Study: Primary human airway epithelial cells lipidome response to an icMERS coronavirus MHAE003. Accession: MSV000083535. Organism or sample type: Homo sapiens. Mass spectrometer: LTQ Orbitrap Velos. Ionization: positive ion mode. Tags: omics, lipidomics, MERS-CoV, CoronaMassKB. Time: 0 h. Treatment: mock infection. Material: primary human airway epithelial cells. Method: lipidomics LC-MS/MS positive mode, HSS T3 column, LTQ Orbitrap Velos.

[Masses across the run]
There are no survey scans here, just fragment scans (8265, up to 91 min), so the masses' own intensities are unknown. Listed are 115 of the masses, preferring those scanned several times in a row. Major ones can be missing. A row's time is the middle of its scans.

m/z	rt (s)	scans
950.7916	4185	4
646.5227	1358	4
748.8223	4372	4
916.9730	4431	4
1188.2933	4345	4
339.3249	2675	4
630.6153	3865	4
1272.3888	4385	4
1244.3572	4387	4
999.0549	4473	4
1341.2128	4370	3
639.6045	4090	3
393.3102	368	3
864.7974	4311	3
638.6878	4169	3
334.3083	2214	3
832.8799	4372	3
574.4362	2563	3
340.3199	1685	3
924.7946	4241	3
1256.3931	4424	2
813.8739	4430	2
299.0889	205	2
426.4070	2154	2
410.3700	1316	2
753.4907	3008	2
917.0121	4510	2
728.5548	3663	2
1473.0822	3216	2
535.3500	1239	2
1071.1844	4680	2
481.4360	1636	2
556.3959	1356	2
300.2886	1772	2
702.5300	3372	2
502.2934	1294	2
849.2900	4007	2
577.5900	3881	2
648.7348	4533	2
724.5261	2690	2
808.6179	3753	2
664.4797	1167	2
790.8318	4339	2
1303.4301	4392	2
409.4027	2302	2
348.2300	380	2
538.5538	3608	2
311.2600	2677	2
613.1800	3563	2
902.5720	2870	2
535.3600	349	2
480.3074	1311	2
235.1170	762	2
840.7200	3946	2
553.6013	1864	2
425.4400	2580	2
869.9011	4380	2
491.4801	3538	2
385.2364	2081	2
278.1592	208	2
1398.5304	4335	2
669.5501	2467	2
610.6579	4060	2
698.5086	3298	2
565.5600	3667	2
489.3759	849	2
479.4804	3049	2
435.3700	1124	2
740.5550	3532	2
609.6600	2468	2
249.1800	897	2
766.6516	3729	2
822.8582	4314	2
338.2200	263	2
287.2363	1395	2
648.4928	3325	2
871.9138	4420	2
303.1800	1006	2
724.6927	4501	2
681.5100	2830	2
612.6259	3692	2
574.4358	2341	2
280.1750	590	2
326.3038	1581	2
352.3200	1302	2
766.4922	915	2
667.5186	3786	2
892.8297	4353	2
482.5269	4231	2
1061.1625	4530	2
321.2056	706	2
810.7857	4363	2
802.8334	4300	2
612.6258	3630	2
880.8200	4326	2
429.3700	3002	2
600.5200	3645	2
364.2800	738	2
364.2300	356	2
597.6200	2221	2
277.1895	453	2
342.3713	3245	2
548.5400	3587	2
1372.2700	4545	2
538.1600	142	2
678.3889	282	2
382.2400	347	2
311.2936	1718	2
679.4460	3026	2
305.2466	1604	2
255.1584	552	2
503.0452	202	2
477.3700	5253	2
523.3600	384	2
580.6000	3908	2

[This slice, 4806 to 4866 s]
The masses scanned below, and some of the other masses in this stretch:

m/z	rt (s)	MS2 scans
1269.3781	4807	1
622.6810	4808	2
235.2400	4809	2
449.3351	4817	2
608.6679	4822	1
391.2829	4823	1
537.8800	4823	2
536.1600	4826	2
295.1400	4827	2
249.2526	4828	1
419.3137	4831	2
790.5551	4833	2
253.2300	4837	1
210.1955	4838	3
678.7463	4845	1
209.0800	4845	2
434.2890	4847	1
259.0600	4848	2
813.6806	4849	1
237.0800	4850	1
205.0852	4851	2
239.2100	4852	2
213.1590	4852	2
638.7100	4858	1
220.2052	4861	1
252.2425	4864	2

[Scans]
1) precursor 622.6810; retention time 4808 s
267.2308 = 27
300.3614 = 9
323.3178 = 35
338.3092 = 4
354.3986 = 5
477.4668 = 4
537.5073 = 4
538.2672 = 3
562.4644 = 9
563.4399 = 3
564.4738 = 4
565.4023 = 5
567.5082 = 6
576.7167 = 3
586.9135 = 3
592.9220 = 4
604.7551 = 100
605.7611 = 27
Likely inorganic or metal-containing ion. A better scan would help confirm this.

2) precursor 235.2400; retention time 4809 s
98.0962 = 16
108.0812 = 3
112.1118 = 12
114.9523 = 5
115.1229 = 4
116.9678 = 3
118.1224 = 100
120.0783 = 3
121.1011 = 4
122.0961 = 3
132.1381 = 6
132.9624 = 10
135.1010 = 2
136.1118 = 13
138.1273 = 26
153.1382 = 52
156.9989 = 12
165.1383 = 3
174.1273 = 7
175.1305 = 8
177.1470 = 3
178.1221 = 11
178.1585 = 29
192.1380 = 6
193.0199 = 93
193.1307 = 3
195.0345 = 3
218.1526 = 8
The ion at 118.1224 would be the monomer if this is a proton-bound dimer. Formula: undetermined. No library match.

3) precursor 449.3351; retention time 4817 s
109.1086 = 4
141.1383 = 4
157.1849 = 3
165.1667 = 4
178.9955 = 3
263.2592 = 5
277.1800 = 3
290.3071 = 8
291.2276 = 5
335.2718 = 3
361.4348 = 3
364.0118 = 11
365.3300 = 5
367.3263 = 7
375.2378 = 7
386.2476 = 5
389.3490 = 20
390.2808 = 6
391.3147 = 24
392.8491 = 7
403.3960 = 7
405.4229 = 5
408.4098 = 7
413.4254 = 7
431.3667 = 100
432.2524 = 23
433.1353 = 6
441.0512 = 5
Best ion formula, uncertain: C26H45N2O4+. A better scan would help confirm this. Some main peaks are unassigned, so the spectrum may be mixed.

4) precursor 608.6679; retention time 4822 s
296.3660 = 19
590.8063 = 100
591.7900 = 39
Likely inorganic or metal-containing ion.

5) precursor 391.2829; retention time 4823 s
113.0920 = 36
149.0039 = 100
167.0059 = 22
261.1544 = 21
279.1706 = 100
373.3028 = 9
Best ion formula, uncertain: C24H39O4+. A better scan would help confirm this. Some main peaks are unassigned, so the spectrum may be mixed.

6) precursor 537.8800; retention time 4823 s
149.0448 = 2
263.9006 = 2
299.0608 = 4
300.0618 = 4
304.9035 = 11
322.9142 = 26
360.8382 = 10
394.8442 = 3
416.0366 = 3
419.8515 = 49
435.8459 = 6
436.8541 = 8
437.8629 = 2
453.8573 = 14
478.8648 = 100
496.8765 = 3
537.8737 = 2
Likely inorganic or metal-containing ion.

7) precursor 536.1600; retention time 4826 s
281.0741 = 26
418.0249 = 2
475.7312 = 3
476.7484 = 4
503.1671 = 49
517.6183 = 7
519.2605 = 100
Likely siloxane background ion. A better scan would help confirm this.

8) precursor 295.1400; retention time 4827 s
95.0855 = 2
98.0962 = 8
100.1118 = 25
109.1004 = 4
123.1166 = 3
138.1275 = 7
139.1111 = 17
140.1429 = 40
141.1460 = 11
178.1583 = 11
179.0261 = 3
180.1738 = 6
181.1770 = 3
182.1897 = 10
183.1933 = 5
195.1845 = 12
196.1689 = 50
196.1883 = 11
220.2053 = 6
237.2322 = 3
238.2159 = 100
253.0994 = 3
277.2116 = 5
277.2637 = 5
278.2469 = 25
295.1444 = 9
Low-mass fragments fit 140.1429 C9H18N+, 138.1275 C9H16N+, 100.1118 C6H14N+, 98.0962 C6H12N+. Formula: undetermined. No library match.

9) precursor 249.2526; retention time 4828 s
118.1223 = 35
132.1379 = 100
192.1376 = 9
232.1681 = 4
Low-mass fragments fit 132.1379 C7H18NO+, 118.1223 C6H16NO+. Formula: undetermined. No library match.

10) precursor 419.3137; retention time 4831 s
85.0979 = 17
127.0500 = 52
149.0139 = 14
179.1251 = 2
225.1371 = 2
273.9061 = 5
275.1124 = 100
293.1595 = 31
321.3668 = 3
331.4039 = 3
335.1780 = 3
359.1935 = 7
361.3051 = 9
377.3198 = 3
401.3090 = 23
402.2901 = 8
Best ion formula, uncertain: C26H43O4+. A better scan would help confirm this. Some main peaks are unassigned, so the spectrum may be mixed.

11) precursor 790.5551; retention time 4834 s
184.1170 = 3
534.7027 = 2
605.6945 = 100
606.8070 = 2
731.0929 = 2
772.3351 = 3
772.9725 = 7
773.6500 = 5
Best ion formula, uncertain: C42H81NO10P+. A better scan would help confirm this.

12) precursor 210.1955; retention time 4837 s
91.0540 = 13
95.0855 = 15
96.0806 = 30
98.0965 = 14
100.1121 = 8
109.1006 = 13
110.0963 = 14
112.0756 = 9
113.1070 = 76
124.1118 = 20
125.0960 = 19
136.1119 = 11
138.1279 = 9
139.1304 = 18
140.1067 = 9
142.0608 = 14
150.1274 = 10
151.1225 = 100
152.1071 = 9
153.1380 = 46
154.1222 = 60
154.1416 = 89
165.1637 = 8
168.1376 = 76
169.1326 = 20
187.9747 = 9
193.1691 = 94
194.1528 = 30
Ion C12H24N3+, likely [M+H]+ of C12H23N3; structure open. A better scan would help confirm this.
Annotated peaks: 91.0540 = C7H7+ | 95.0855 = C7H11+ | 96.0806 = C6H10N+ | 98.0965 = C6H12N+ | 100.1121 = C6H14N+ | 109.1006 = C8H13+ | 110.0963 = C7H12N+ | 113.1070 = C6H13N2+ | 124.1118 = C8H14N+ | 136.1119 = C9H14N+ | 138.1279 = C9H16N+ | 150.1274 = C10H16N+ | 151.1225 = C9H15N2+ | 153.1380 = C9H17N2+ | 193.1691 = C12H21N2+

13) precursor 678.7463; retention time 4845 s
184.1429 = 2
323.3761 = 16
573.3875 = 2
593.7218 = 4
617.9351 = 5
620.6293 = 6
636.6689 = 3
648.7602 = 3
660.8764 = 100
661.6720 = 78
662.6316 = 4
Likely inorganic or metal-containing ion.

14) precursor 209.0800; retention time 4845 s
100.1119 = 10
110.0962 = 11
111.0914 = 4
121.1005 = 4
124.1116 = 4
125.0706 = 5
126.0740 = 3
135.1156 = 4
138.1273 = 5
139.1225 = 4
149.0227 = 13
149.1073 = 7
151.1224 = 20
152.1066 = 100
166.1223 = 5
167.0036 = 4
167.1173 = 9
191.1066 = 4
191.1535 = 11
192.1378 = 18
Best ion formula, uncertain: C11H13O4+. A better scan would help confirm this.

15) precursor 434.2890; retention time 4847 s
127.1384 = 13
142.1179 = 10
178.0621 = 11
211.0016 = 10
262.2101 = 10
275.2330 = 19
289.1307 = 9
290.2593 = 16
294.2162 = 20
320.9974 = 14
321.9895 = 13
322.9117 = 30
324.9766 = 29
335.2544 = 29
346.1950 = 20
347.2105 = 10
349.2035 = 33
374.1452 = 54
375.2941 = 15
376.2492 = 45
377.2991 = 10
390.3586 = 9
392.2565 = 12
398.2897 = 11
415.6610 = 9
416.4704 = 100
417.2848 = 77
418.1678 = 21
Best ion formula, uncertain: C25H40NO5+. Some main peaks are unassigned, so the spectrum may be mixed.

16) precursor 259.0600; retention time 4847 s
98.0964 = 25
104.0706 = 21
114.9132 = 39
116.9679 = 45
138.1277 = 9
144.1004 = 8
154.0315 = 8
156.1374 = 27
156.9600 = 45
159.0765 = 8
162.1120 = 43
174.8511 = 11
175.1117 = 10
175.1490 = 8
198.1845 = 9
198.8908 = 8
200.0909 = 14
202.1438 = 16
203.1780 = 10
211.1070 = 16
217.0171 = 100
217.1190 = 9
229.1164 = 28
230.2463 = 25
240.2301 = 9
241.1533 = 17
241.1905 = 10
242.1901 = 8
Low-mass fragments fit 104.0706 C4H10NO2+, 98.0964 C6H12N+. Formula: undetermined. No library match.

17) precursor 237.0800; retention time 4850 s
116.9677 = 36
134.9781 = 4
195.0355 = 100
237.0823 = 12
Likely inorganic or metal-containing ion.

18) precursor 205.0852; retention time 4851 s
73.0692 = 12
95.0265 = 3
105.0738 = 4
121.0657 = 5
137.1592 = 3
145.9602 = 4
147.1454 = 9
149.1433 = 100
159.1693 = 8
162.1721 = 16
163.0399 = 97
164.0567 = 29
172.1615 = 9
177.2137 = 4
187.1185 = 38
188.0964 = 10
Best ion formula, uncertain: C12H13O3+. A better scan would help confirm this. Some main peaks are unassigned, so the spectrum may be mixed.

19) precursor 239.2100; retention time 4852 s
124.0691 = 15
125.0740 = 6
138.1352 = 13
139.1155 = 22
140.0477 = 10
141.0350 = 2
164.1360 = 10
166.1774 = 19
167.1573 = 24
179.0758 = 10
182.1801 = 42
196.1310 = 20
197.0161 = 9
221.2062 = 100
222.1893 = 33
Composition C14H27N2O+; not identified further. A better scan would help confirm this. Some main peaks are unassigned, so the spectrum may be mixed.

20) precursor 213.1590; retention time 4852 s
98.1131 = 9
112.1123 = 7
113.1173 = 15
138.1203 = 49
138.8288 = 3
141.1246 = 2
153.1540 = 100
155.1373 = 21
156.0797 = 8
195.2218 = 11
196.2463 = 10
Composition C11H21N2O2+; not identified further. A better scan would help confirm this. Some main peaks are unassigned, so the spectrum may be mixed.

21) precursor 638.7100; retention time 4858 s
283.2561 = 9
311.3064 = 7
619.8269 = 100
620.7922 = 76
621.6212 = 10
Likely inorganic or metal-containing ion.

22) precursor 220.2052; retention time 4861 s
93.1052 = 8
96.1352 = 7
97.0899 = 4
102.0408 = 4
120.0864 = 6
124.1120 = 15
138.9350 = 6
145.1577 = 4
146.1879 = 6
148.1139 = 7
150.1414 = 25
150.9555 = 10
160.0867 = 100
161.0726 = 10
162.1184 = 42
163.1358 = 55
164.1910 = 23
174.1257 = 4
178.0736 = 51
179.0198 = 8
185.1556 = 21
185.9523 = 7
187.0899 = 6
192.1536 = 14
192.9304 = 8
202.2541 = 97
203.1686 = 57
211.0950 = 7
Best ion formula, uncertain: C15H26N+. Some main peaks are unassigned, so the spectrum may be mixed.

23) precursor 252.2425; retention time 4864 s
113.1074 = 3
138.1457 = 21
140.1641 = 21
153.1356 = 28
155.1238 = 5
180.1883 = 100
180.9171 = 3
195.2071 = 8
Composition C15H30N3+; not identified further. A better scan would help confirm this.

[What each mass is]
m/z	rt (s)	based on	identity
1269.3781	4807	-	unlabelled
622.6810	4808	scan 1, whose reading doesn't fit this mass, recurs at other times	unlabelled (perhaps background, or a peak's tail)
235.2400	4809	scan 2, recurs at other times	unlabelled (perhaps background, or a peak's tail)
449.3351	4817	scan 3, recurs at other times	tentatively C26H45N2O4+ (the spectrum may be mixed) (perhaps background, or a peak's tail)
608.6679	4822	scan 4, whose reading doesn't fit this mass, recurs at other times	unlabelled (perhaps background, or a peak's tail)
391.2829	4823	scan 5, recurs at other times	tentatively C24H39O4+ (the spectrum may be mixed) (perhaps background, or a peak's tail)
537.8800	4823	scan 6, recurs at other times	probably an inorganic or metal-containing ion (perhaps background, or a peak's tail)
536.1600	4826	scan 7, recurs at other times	probably a siloxane background ion (perhaps background, or a peak's tail)
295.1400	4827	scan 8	unlabelled
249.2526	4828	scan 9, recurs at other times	unlabelled (perhaps background, or a peak's tail)
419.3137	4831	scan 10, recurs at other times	tentatively C26H43O4+ (the spectrum may be mixed) (perhaps background, or a peak's tail)
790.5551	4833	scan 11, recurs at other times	tentatively C42H81NO10P+ (perhaps background, or a peak's tail)
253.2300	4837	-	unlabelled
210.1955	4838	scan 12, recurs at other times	probably C12H23N3 [M+H]+ (perhaps background, or a peak's tail)
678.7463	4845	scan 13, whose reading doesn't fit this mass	unlabelled
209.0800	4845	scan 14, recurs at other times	tentatively C11H13O4+ (perhaps background, or a peak's tail)
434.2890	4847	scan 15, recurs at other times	tentatively C25H40NO5+ (the spectrum may be mixed) (perhaps background, or a peak's tail)
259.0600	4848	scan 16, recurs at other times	unlabelled (perhaps background, or a peak's tail)
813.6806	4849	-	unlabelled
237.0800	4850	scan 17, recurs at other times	probably an inorganic or metal-containing ion (perhaps background, or a peak's tail)
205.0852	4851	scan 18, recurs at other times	tentatively C12H13O3+ (the spectrum may be mixed) (perhaps background, or a peak's tail)
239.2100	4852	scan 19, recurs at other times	probably C14H27N2O+ (the spectrum may be mixed) (perhaps background, or a peak's tail)
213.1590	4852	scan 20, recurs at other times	probably C11H21N2O2+ (the spectrum may be mixed) (perhaps background, or a peak's tail)
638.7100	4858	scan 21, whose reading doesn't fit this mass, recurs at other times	unlabelled (perhaps background, or a peak's tail)
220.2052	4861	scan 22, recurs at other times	tentatively C15H26N+ (the spectrum may be mixed) (perhaps background, or a peak's tail)
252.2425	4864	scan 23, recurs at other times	probably C15H30N3+ (perhaps background, or a peak's tail)